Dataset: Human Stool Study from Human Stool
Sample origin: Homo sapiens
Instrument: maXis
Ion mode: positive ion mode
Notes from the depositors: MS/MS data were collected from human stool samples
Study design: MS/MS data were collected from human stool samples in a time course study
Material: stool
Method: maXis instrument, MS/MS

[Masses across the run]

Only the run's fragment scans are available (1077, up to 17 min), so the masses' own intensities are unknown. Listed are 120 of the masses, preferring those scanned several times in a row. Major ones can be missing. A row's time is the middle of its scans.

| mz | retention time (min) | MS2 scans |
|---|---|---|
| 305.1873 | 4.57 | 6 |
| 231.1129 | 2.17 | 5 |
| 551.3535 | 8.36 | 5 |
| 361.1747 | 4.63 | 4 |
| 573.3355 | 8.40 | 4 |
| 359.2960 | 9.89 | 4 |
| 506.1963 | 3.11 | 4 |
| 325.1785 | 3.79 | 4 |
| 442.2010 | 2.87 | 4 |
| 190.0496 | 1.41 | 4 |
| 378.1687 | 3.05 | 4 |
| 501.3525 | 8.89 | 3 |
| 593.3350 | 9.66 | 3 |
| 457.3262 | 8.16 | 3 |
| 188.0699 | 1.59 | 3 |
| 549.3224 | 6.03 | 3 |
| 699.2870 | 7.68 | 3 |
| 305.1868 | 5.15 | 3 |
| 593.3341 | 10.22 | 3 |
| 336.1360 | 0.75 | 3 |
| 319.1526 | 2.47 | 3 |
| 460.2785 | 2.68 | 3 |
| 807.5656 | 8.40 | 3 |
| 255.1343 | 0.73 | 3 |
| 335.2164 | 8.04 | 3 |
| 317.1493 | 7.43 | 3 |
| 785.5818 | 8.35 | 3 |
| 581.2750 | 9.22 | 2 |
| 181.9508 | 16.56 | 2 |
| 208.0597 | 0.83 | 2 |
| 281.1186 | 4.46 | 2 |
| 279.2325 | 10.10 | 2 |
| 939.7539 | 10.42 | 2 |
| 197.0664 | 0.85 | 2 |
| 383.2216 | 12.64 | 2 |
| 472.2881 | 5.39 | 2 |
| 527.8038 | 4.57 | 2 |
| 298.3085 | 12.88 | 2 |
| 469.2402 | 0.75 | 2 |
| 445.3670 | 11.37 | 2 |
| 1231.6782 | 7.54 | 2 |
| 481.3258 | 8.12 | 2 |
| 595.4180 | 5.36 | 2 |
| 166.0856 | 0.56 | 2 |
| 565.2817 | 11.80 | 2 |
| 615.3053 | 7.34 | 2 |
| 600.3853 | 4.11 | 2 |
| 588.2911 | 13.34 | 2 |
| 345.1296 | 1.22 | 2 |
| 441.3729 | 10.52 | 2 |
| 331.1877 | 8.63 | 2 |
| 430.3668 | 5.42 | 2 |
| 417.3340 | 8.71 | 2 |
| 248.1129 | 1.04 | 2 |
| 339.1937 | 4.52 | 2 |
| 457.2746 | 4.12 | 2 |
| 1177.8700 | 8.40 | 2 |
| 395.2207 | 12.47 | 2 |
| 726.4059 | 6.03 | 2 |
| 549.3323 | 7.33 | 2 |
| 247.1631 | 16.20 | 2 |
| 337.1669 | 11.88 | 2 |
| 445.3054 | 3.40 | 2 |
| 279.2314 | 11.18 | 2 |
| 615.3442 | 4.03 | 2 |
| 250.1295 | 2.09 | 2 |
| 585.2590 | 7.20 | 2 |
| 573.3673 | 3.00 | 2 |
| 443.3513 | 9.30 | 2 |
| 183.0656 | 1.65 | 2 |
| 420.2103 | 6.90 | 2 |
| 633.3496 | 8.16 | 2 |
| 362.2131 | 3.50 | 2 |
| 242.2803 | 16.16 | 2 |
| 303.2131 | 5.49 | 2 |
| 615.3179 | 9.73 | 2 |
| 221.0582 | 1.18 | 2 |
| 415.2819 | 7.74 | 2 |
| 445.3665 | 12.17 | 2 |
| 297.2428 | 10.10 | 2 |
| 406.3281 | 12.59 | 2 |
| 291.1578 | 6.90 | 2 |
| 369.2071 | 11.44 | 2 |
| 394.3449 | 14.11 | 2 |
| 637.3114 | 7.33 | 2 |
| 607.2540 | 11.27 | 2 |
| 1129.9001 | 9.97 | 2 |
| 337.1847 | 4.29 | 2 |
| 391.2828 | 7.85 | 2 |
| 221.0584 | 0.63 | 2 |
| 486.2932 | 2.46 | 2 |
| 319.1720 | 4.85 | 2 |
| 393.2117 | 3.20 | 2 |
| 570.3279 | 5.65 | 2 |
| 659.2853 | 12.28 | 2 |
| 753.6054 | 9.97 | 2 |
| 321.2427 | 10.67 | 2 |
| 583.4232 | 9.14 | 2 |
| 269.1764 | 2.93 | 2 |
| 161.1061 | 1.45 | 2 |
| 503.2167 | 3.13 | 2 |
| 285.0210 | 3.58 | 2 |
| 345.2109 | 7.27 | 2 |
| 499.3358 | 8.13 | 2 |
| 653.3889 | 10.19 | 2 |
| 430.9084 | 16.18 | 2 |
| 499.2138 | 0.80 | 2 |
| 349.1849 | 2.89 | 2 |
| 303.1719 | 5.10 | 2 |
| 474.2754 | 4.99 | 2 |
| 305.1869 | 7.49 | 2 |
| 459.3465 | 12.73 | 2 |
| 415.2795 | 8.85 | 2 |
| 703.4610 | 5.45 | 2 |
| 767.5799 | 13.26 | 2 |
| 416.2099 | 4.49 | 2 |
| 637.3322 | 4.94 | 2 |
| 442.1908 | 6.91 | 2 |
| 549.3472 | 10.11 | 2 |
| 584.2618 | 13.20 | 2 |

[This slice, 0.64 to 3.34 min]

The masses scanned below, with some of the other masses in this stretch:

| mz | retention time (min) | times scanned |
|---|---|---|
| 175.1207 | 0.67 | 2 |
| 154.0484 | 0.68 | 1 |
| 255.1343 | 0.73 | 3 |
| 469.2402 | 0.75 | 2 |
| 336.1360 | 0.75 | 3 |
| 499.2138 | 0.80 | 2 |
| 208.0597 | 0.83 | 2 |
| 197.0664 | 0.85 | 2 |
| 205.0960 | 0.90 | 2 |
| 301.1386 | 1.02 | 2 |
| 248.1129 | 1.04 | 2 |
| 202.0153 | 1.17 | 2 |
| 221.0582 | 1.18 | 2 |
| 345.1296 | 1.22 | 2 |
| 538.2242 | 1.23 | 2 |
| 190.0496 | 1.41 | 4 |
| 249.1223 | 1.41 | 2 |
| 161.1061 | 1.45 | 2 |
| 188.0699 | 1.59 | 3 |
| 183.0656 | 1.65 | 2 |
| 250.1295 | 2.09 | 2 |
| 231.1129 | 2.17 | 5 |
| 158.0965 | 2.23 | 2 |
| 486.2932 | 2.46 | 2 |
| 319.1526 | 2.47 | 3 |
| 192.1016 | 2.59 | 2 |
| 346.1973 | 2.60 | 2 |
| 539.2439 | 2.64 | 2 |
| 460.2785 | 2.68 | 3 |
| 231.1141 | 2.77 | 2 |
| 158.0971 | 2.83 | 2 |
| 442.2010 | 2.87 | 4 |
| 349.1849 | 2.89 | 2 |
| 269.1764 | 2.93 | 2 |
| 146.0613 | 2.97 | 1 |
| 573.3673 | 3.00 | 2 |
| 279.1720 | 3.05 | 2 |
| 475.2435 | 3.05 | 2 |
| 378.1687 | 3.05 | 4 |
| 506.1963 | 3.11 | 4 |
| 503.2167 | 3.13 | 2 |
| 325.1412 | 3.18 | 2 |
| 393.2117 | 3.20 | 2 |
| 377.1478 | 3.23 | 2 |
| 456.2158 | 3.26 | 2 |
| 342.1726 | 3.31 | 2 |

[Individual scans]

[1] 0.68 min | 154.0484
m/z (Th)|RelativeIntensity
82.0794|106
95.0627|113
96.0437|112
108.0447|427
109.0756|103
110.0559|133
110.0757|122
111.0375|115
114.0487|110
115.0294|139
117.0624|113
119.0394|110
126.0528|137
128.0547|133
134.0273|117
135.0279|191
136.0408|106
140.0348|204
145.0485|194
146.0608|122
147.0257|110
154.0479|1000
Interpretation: Ion formula probably C7H8NO3+.

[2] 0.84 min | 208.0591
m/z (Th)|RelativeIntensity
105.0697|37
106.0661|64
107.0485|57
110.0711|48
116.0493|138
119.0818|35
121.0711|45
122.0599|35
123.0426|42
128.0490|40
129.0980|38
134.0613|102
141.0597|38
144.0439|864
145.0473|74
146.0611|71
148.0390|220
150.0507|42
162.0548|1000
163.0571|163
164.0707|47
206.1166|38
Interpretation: Ion C10H10NO4+, likely [M+H]+ of C10H9NO4; structure open.
Peaks:
  164.0707: C9H10NO2+ (CO2 lost)
  162.0548: C9H8NO2+ (CH2O2 lost)
  148.0390: C8H6NO2+ (C2H4O2 lost)
  146.0611: C9H8NO+ (CH2O3 lost)
  144.0439: C9H6NO+ (CH2O2 + H2O lost)
  134.0613: C8H8NO+ (C2H2O3 lost)
  128.0490: C9H6N+ (CH4O4 lost)
  123.0426: C7H7O2+ (C3H3NO2 lost)
  116.0493: C8H6N+ (C2H4O4 lost)
  107.0485: C7H7O+
  106.0661: C7H8N+
Chance of each structure for C10H9NO4 [M+H]+:
  14% 2-(7-hydroxy-2-oxo-1,3-dihydroindol-3-yl)acetic acid, O=C(O)CC1C(=O)Nc2c(O)cccc21
  5% 2-(6-hydroxy-2-oxo-1,3-dihydroindol-3-yl)acetic acid, O=C(O)CC1C(=O)Nc2cc(O)ccc21
  3% 2-(5-hydroxy-2-oxo-1,3-dihydroindol-3-yl)acetic acid, O=C(O)CC1C(=O)Nc2ccc(O)cc21 (in silico)
  78% none of these

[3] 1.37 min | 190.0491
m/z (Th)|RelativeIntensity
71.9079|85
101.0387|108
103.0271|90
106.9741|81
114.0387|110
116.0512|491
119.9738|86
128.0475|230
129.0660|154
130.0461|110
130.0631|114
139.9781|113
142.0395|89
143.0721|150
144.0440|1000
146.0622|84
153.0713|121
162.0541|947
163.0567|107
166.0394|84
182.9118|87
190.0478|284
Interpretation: Ion C10H8NO3+, likely [M+H]+ of C10H7NO3; structure open.
Peaks:
  190.0478: precursor
  162.0541: C9H8NO2+ (CO lost)
  144.0440: C9H6NO+ (CH2O2 lost)
  128.0475: C9H6N+ (CH2O3 lost)
  101.0387: C8H5+ (C2H3NO3 lost)
Chance of each structure for C10H7NO3 [M+H]+:
  38% Kynurenic acid, O=C(O)c1cc(=O)c2ccccc2[nH]1
  4% 8-hydroxy-2-quinolinecarboxylic acid, O=C(O)c1ccc2cccc(O)c2n1
  58% none of these

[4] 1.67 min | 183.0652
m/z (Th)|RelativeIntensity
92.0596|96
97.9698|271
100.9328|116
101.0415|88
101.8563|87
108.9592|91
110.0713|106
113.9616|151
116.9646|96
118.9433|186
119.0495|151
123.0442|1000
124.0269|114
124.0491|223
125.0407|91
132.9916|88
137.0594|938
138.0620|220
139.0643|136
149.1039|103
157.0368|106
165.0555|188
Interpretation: The ion is C9H11O4+.
Peaks:
  165.0555: C9H9O3+ (H2O lost)
  137.0594: C8H9O2+ (CH2O2 lost)
  123.0442: C7H7O2+ (C2H4O2 lost)
  119.0495: C8H7O+ (CH2O2 + H2O lost)

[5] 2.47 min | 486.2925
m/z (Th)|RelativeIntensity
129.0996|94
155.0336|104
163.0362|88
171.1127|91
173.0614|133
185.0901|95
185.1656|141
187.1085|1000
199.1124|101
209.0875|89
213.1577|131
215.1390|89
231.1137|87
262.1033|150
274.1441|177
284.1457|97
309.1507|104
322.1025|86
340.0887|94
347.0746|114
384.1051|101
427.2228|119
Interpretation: Ion C22H40N5O7+, likely [M+H]+ of C22H39N5O7; structure open. This scan alone may not settle the call.
Peaks:
  262.1033: C9H16N3O6+
  215.1390: C10H19N2O3+
  209.0875: C5H13N4O5+
  199.1124: C14H15O+
  187.1085: C8H15N2O3+
  185.1656: C10H21N2O+
  171.1127: C8H15N2O2+
  163.0362: C4H7N2O5+
Chance of each structure for C22H39N5O7 [M+H]+:
  28% CC(C)CC(NC(=O)C(N)C(C)C)C(=O)NC(CO)C(=O)N1CCCC1C(=O)NC(C)C(=O)O
  4% CCC(C)C(NC(=O)C(N)C(C)C)C(=O)NC(CO)C(=O)N1CCCC1C(=O)NC(C)C(=O)O (in silico)
  68% none of these

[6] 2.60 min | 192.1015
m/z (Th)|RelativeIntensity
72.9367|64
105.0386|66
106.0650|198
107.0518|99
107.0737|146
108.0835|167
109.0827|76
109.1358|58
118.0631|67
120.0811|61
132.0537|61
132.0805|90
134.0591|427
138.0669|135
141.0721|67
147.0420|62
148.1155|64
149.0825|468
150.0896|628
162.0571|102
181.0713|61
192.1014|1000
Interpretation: The ion is C11H14NO2+.
Peaks:
  192.1014: precursor
  150.0896: C9H12NO+ (C2H2O lost)
  147.0420: C9H7O2+ (C2H7N lost)
  134.0591: C8H8NO+ (C3H6O lost)
  132.0805: C9H10N+ (C2H4O2 lost)
  120.0811: C8H10N+ (C3H4O2 lost)
  118.0631: C8H8N+ (C3H6O2 lost)
  106.0650: C7H8N+ (C4H6O2 lost)

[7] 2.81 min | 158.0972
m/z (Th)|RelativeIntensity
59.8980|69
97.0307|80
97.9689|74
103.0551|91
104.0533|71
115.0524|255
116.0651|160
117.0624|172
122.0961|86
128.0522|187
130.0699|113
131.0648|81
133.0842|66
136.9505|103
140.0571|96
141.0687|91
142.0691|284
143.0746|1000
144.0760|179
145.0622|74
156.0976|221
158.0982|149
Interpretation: Ion formula probably C11H12N+. This scan alone may not settle the call. Much of the strong signal is not assigned to this ion.

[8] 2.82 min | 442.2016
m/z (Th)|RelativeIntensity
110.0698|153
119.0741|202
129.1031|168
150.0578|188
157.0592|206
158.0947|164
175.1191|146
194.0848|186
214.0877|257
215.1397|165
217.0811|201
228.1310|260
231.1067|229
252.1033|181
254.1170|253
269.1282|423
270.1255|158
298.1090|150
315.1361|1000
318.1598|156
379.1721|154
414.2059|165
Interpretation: Ion C23H28N3O6+, likely [M+H]+ of C23H27N3O6; structure open. This scan alone may not settle the call.
Peaks:
  414.2059: C22H28N3O5+ (CO lost)
  318.1598: C20H20N3O+
  269.1282: C16H17N2O2+
  254.1170: C16H16NO2+
  252.1033: C16H14NO2+
  228.1310: C10H18N3O3+
  217.0811: C8H13N2O5+
  215.1397: C10H19N2O3+
  214.0877: C13H12NO2+
  158.0947: C11H12N+
  157.0592: C6H9N2O3+
  129.1031: C6H13N2O+
  110.0698: C5H8N3+
Chance of each structure for C23H27N3O6 [M+H]+:
  12% CC(C)C1NC(=O)C(N)Cc2ccc(O)c(c2)Oc2ccc(cc2)CC(C(=O)O)NC1=O (in silico)
  88% none of these

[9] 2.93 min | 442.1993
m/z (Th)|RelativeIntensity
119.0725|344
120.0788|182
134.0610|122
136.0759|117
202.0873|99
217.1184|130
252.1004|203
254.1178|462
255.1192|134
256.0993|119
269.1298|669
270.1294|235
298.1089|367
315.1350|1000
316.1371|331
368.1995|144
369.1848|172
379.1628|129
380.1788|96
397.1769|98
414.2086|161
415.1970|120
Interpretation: Ion C23H28N3O6+, likely [M+H]+ of C23H27N3O6; structure open.
Peaks:
  397.1769: C22H25N2O5+ (CH3NO lost)
  379.1628: C22H23N2O4+ (CH5NO2 lost)
  368.1995: C21H26N3O3+ (C2H2O3 lost)
  298.1089: C17H16NO4+
  270.1294: C20H16N+
  256.0993: C15H14NO3+
  254.1178: C16H16NO2+
  252.1004: C16H14NO2+
  217.1184: C9H17N2O4+
  202.0873: C12H12NO2+
  136.0759: C8H10NO+
  134.0610: C8H8NO+
  120.0788: C8H10N+
Chance of each structure for C23H27N3O6 [M+H]+:
  17% CC(C)C1NC(=O)C(N)Cc2ccc(O)c(c2)Oc2ccc(cc2)CC(C(=O)O)NC1=O (in silico)
  83% none of these

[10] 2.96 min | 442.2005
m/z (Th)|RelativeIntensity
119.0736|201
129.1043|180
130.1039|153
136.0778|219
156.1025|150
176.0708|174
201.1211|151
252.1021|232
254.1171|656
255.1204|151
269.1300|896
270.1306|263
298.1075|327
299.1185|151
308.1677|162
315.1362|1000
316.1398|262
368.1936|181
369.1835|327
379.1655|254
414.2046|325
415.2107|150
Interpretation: Ion C23H28N3O6+, likely [M+H]+ of C23H27N3O6; structure open. This scan alone may not settle the call.
Peaks:
  414.2046: C22H28N3O5+ (CO lost)
  379.1655: C22H23N2O4+ (CH5NO2 lost)
  369.1835: C21H25N2O4+ (C2H3NO2 lost)
  368.1936: C21H26N3O3+ (C2H2O3 lost)
  299.1185: C20H15N2O+
  298.1075: C17H16NO4+
  254.1171: C16H16NO2+
  252.1021: C16H14NO2+
  201.1211: C9H17N2O3+
  176.0708: C10H10NO2+
  156.1025: C8H14NO2+
Chance of each structure for C23H27N3O6 [M+H]+:
  14% CC(C)C1NC(=O)C(N)Cc2ccc(O)c(c2)Oc2ccc(cc2)CC(C(=O)O)NC1=O (in silico)
  86% none of these

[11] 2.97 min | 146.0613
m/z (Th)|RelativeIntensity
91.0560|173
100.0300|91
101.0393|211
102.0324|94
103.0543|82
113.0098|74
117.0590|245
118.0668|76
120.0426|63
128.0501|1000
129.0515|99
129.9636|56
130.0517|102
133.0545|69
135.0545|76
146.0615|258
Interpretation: The ion is C9H8NO+.
Peaks:
  146.0615: precursor
  128.0501: C9H6N+ (H2O lost)
  120.0426: C7H6NO+ (C2H2 lost)
  103.0543: C8H7+ (HNCO lost)
  102.0324: C7H4N+ (C2H4O lost)
  101.0393: C8H5+ (CH3NO lost)

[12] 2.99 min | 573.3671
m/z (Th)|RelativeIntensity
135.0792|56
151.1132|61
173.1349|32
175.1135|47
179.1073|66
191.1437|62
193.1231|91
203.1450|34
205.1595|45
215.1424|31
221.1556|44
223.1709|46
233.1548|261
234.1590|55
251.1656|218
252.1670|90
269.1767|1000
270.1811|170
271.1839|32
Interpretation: The ion is C30H53O10+.
Peaks:
  269.1767: C15H25O4+
  251.1656: C15H23O3+
  233.1548: C15H21O2+
  223.1709: C14H23O2+
  221.1556: C14H21O2+
  205.1595: C14H21O+
  193.1231: C12H17O2+
  191.1437: C13H19O+
  179.1073: C11H15O2+
  151.1132: C10H15O+
  135.0792: C9H11O+

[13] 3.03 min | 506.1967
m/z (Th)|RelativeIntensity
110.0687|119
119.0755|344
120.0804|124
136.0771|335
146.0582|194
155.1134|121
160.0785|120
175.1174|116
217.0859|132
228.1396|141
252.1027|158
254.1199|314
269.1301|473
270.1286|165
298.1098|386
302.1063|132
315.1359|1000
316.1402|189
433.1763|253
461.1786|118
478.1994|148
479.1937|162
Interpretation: Ion C27H28N3O7+, likely [M+H]+ of C27H27N3O7; structure open. Likely class: Carboxylic acids and derivatives. This scan alone may not settle the call.
Peaks:
  478.1994: C26H28N3O6+ (CO lost)
  433.1763: C25H25N2O5+ (C2H3NO2 lost)
  252.1027: C16H14NO2+
  228.1396: C15H18NO+
  217.0859: C13H13O3+
  146.0582: C9H8NO+
  136.0771: C8H10NO+
Chance of each structure for C27H27N3O7 [M+H]+:
  13% NC1Cc2ccc(O)c(c2)Oc2ccc(cc2)CC(C(=O)O)NC(=O)C(Cc2ccc(O)cc2)NC1=O (in silico)
  87% none of these

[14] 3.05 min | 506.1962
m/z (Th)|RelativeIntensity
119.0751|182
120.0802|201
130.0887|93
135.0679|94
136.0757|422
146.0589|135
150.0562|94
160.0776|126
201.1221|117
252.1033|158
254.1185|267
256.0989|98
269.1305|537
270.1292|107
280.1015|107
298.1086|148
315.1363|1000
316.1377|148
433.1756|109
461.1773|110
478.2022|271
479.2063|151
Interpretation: Ion C27H28N3O7+, likely [M+H]+ of C27H27N3O7; structure open.
Peaks:
  433.1756: C25H25N2O5+ (C2H3NO2 lost)
  298.1086: C17H16NO4+
  254.1185: C16H16NO2+
  252.1033: C16H14NO2+
  201.1221: C9H17N2O3+
  150.0562: C8H8NO2+
  146.0589: C9H8NO+
  136.0757: C8H10NO+
  120.0802: C8H10N+
Chance of each structure for C27H27N3O7 [M+H]+:
  14% NC1Cc2ccc(O)c(c2)Oc2ccc(cc2)CC(C(=O)O)NC(=O)C(Cc2ccc(O)cc2)NC1=O (in silico)
  3% NC1Cc2ccc(cc2)Oc2cc(ccc2O)CC(C(=O)O)N=C(O)C(Cc2ccc(O)cc2)N=C1O (in silico)
  83% none of these

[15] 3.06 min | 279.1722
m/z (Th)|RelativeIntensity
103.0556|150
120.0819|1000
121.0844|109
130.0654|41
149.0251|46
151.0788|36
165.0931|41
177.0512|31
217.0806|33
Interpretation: Ion C15H23N2O3+, likely [M+H]+ of C15H22N2O3; structure open.
Peaks:
  130.0654: C9H8N+
  120.0819: C8H10N+
  103.0556: C8H7+

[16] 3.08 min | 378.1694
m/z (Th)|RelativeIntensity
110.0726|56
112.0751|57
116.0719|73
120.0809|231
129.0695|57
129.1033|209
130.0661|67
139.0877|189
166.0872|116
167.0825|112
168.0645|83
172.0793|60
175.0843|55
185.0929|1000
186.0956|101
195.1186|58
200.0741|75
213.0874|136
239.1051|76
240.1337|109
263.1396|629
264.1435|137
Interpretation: Ion formula probably C18H24N3O6+.
Peaks:
  263.1396: C14H19N2O3+
  240.1337: C11H18N3O3+
  239.1051: C16H15O2+
  213.0874: C9H13N2O4+
  195.1186: C15H15+
  185.0929: C8H13N2O3+
  168.0645: C8H10NO3+
  167.0825: C8H11N2O2+
  166.0872: C9H12NO2+
  139.0877: C7H11N2O+
  130.0661: C9H8N+
  129.1033: C6H13N2O+
  129.0695: C10H9+
  120.0809: C8H10N+
  116.0719: C5H10NO2+
  112.0751: C6H10NO+
Chance of each structure for C18H23N3O6 [M+H]+:
  20% Asp-Pro-Phe, NC(CC(=O)O)C(=O)N1CCCC1C(=O)NC(Cc1ccccc1)C(=O)O
  80% none of these

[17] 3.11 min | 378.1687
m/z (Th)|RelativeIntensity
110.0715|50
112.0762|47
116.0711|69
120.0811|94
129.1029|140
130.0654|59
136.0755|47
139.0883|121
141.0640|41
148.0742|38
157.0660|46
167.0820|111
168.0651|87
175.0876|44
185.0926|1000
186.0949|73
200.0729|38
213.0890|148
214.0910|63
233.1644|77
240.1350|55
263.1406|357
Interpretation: Ion formula probably C18H24N3O6+.
Peaks:
  233.1644: C14H21N2O+
  185.0926: C8H13N2O3+
  175.0876: C10H11N2O+
  168.0651: C8H10NO3+
  167.0820: C8H11N2O2+
  157.0660: C11H9O+
  141.0640: C6H9N2O2+
  136.0755: C8H10NO+
  130.0654: C9H8N+
  129.1029: C6H13N2O+
  120.0811: C8H10N+
  116.0711: C5H10NO2+
  112.0762: C6H10NO+
  110.0715: C5H8N3+
Chance of each structure for C18H23N3O6 [M+H]+:
  20% Asp-Pro-Phe, NC(CC(=O)O)C(=O)N1CCCC1C(=O)NC(Cc1ccccc1)C(=O)O
  80% none of these

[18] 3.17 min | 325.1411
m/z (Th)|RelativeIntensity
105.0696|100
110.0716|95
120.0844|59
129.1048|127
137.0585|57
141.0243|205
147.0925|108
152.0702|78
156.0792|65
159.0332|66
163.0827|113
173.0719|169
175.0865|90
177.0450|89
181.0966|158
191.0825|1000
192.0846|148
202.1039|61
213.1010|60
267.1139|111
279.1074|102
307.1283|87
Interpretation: Likely Quinoxalinedione + 2Methyl +, Cc1cc2[nH]c(=O)c(=O)n(CC(O)C(O)C(O)CO)c2cc1C or a close isomer (C15H20N2O6, [M+H]+).
Peaks:
  307.1283: C15H19N2O5+ (H2O lost)
  213.1010: C13H13N2O+
  191.0825: C10H11N2O2+
  181.0966: C9H13N2O2+
  175.0865: C10H11N2O+
  173.0719: C10H9N2O+
  156.0792: C11H10N+
  152.0702: C8H10NO2+
  147.0925: C9H11N2+
  137.0585: C8H9O2+
  105.0696: C8H9+
Chance of each structure for C15H20N2O6 [M+H]+:
  47% Quinoxalinedione + 2Methyl +, Cc1cc2[nH]c(=O)c(=O)n(CC(O)C(O)C(O)CO)c2cc1C
  6% Cc1cc2[nH]c(=O)c(=O)n(C(O)C(O)C(O)CCO)c2cc1C (in silico)
  47% none of these

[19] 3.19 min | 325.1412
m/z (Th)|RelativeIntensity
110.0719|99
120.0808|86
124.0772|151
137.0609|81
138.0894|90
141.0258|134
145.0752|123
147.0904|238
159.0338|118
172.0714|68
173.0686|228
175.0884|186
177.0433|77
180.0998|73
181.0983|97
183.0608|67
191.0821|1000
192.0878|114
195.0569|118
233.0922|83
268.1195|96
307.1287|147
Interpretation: Likely Quinoxalinedione + 2Methyl +, Cc1cc2[nH]c(=O)c(=O)n(CC(O)C(O)C(O)CO)c2cc1C or a close isomer (C15H20N2O6, [M+H]+). This scan alone may not settle the call.
Peaks:
  307.1287: C15H19N2O5+ (H2O lost)
  268.1195: C13H18NO5+ (C2H3NO lost)
  233.0922: C12H13N2O3+ (C3H8O3 lost)
  195.0569: C12H7N2O+
  191.0821: C10H11N2O2+
  183.0608: C4H11N2O6+
  181.0983: C9H13N2O2+
  180.0998: C10H14NO2+
  147.0904: C9H11N2+
  145.0752: C9H9N2+
  138.0894: C8H12NO+
  137.0609: C8H9O2+
  124.0772: C7H10NO+
  120.0808: C8H10N+
Chance of each structure for C15H20N2O6 [M+H]+:
  30% Quinoxalinedione + 2Methyl +, Cc1cc2[nH]c(=O)c(=O)n(CC(O)C(O)C(O)CO)c2cc1C
  4% Cc1cc2[nH]c(=O)c(=O)n(C(O)C(O)C(O)CCO)c2cc1C (in silico)
  66% none of these

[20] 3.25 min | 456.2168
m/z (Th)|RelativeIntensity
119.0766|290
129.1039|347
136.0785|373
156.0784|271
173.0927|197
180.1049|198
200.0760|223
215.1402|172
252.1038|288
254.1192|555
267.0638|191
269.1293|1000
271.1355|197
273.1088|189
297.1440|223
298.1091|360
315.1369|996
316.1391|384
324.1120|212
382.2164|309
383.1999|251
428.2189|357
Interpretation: Ion C24H30N3O6+, likely [M+H]+ of C24H29N3O6; structure open. This scan alone may not settle the call.
Peaks:
  428.2189: C23H30N3O5+ (CO lost)
  383.1999: C22H27N2O4+ (C2H3NO2 lost)
  324.1120: C21H14N3O+
  298.1091: C17H16NO4+
  297.1440: C14H21N2O5+
  267.0638: C16H11O4+
  254.1192: C16H16NO2+
  252.1038: C16H14NO2+
  173.0927: C7H13N2O3+
Chance of each structure for C24H29N3O6 [M+H]+:
  28% Renieramide, CC(C)CC1NC(=O)C(N)Cc2ccc(O)c(c2)Oc2ccc(cc2)CC(C(=O)O)NC1=O
  72% none of these

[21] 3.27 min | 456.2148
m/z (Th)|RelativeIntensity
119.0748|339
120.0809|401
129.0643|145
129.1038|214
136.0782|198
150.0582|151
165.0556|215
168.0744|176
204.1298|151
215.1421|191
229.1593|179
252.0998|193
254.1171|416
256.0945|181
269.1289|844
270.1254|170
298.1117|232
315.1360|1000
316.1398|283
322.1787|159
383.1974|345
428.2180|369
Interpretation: Ion C24H30N3O6+, likely [M+H]+ of C24H29N3O6; structure open.
Peaks:
  428.2180: C23H30N3O5+ (CO lost)
  383.1974: C22H27N2O4+ (C2H3NO2 lost)
  270.1254: C15H16N3O2+
  254.1171: C16H16NO2+
  229.1593: C16H21O+
  215.1421: C15H19O+
  165.0556: C9H9O3+
  129.1038: C6H13N2O+
  129.0643: C5H9N2O2+
  120.0809: C8H10N+
Chance of each structure for C24H29N3O6 [M+H]+:
  44% Renieramide, CC(C)CC1NC(=O)C(N)Cc2ccc(O)c(c2)Oc2ccc(cc2)CC(C(=O)O)NC1=O
  56% none of these

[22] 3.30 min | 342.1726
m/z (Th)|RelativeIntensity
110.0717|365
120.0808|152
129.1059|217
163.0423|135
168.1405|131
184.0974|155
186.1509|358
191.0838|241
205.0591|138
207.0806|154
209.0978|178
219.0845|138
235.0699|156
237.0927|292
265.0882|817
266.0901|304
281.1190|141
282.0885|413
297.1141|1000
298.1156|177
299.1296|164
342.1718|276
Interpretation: Tentatively COc1cc2c3c(c1O)-c1c(ccc(O)c1OC)CC3[N+](C)(C)CC2 or a related isomer (C20H24NO4, [M]+). Likely class: Aporphines.
Peaks:
  342.1718: precursor
  299.1296: C18H19O4+ (C2H5N lost)
  297.1141: C18H17O4+ (C2H7N lost)
  281.1190: C18H17O3+ (C2H7NO lost)
  265.0882: C17H13O3+
  237.0927: C16H13O2+
  209.0978: C15H13O+
  207.0806: C15H11O+
  191.0838: C15H11+
  184.0974: C9H14NO3+
  120.0808: C8H10N+

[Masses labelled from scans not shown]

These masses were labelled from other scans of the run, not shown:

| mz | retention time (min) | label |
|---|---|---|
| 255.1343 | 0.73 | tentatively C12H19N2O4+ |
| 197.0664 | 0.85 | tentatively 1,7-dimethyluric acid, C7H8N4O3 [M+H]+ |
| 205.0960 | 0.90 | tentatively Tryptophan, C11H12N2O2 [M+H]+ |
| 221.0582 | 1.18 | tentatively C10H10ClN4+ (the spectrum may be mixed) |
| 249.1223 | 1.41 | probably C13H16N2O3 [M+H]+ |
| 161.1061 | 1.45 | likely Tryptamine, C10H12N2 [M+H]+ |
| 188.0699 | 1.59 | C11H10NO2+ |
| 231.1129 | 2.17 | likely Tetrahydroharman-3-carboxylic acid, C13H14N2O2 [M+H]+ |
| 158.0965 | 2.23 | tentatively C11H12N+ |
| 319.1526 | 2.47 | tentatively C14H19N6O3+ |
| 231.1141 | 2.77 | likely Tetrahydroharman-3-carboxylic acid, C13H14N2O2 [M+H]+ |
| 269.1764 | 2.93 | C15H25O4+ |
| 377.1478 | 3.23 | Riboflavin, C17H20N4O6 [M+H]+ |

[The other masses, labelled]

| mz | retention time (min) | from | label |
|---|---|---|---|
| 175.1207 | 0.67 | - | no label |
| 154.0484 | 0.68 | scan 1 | tentatively C7H8NO3+ |
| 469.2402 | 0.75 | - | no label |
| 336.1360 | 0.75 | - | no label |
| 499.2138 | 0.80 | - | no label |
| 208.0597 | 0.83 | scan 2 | probably C10H9NO4 [M+H]+ |
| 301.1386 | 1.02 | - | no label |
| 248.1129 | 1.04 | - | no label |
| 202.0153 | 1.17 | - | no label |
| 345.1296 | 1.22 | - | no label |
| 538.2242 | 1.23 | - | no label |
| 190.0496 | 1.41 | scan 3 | probably C10H7NO3 [M+H]+ |
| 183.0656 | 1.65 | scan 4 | C9H11O4+ |
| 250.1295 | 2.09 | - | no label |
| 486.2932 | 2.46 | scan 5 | probably C22H39N5O7 [M+H]+ |
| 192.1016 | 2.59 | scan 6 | C11H14NO2+ |
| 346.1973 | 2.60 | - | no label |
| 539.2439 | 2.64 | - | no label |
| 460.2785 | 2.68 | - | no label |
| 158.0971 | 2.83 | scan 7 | tentatively C11H12N+ (the spectrum may be mixed) |
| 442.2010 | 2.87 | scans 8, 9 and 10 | probably C23H27N3O6 [M+H]+ |
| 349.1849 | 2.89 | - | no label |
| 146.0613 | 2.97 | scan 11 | C9H8NO+ |
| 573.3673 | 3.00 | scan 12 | C30H53O10+ |
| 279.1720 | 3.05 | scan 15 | probably C15H22N2O3 [M+H]+ |
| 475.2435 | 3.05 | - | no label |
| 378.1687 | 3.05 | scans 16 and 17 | tentatively C18H24N3O6+ |
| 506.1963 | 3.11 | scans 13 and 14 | probably C27H27N3O7 [M+H]+ |
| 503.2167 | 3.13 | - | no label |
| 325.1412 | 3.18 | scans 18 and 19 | likely Quinoxalinedione + 2Methyl + or an isomer, C15H20N2O6 [M+H]+ |
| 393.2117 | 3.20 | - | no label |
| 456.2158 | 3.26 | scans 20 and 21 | probably C24H29N3O6 [M+H]+ |
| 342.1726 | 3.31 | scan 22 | tentatively COc1cc2c3c(c1O)-c1c(ccc(O)c1OC)CC3[N+](C)(C)CC2 or an isomer, C20H24NO4 [M]+ |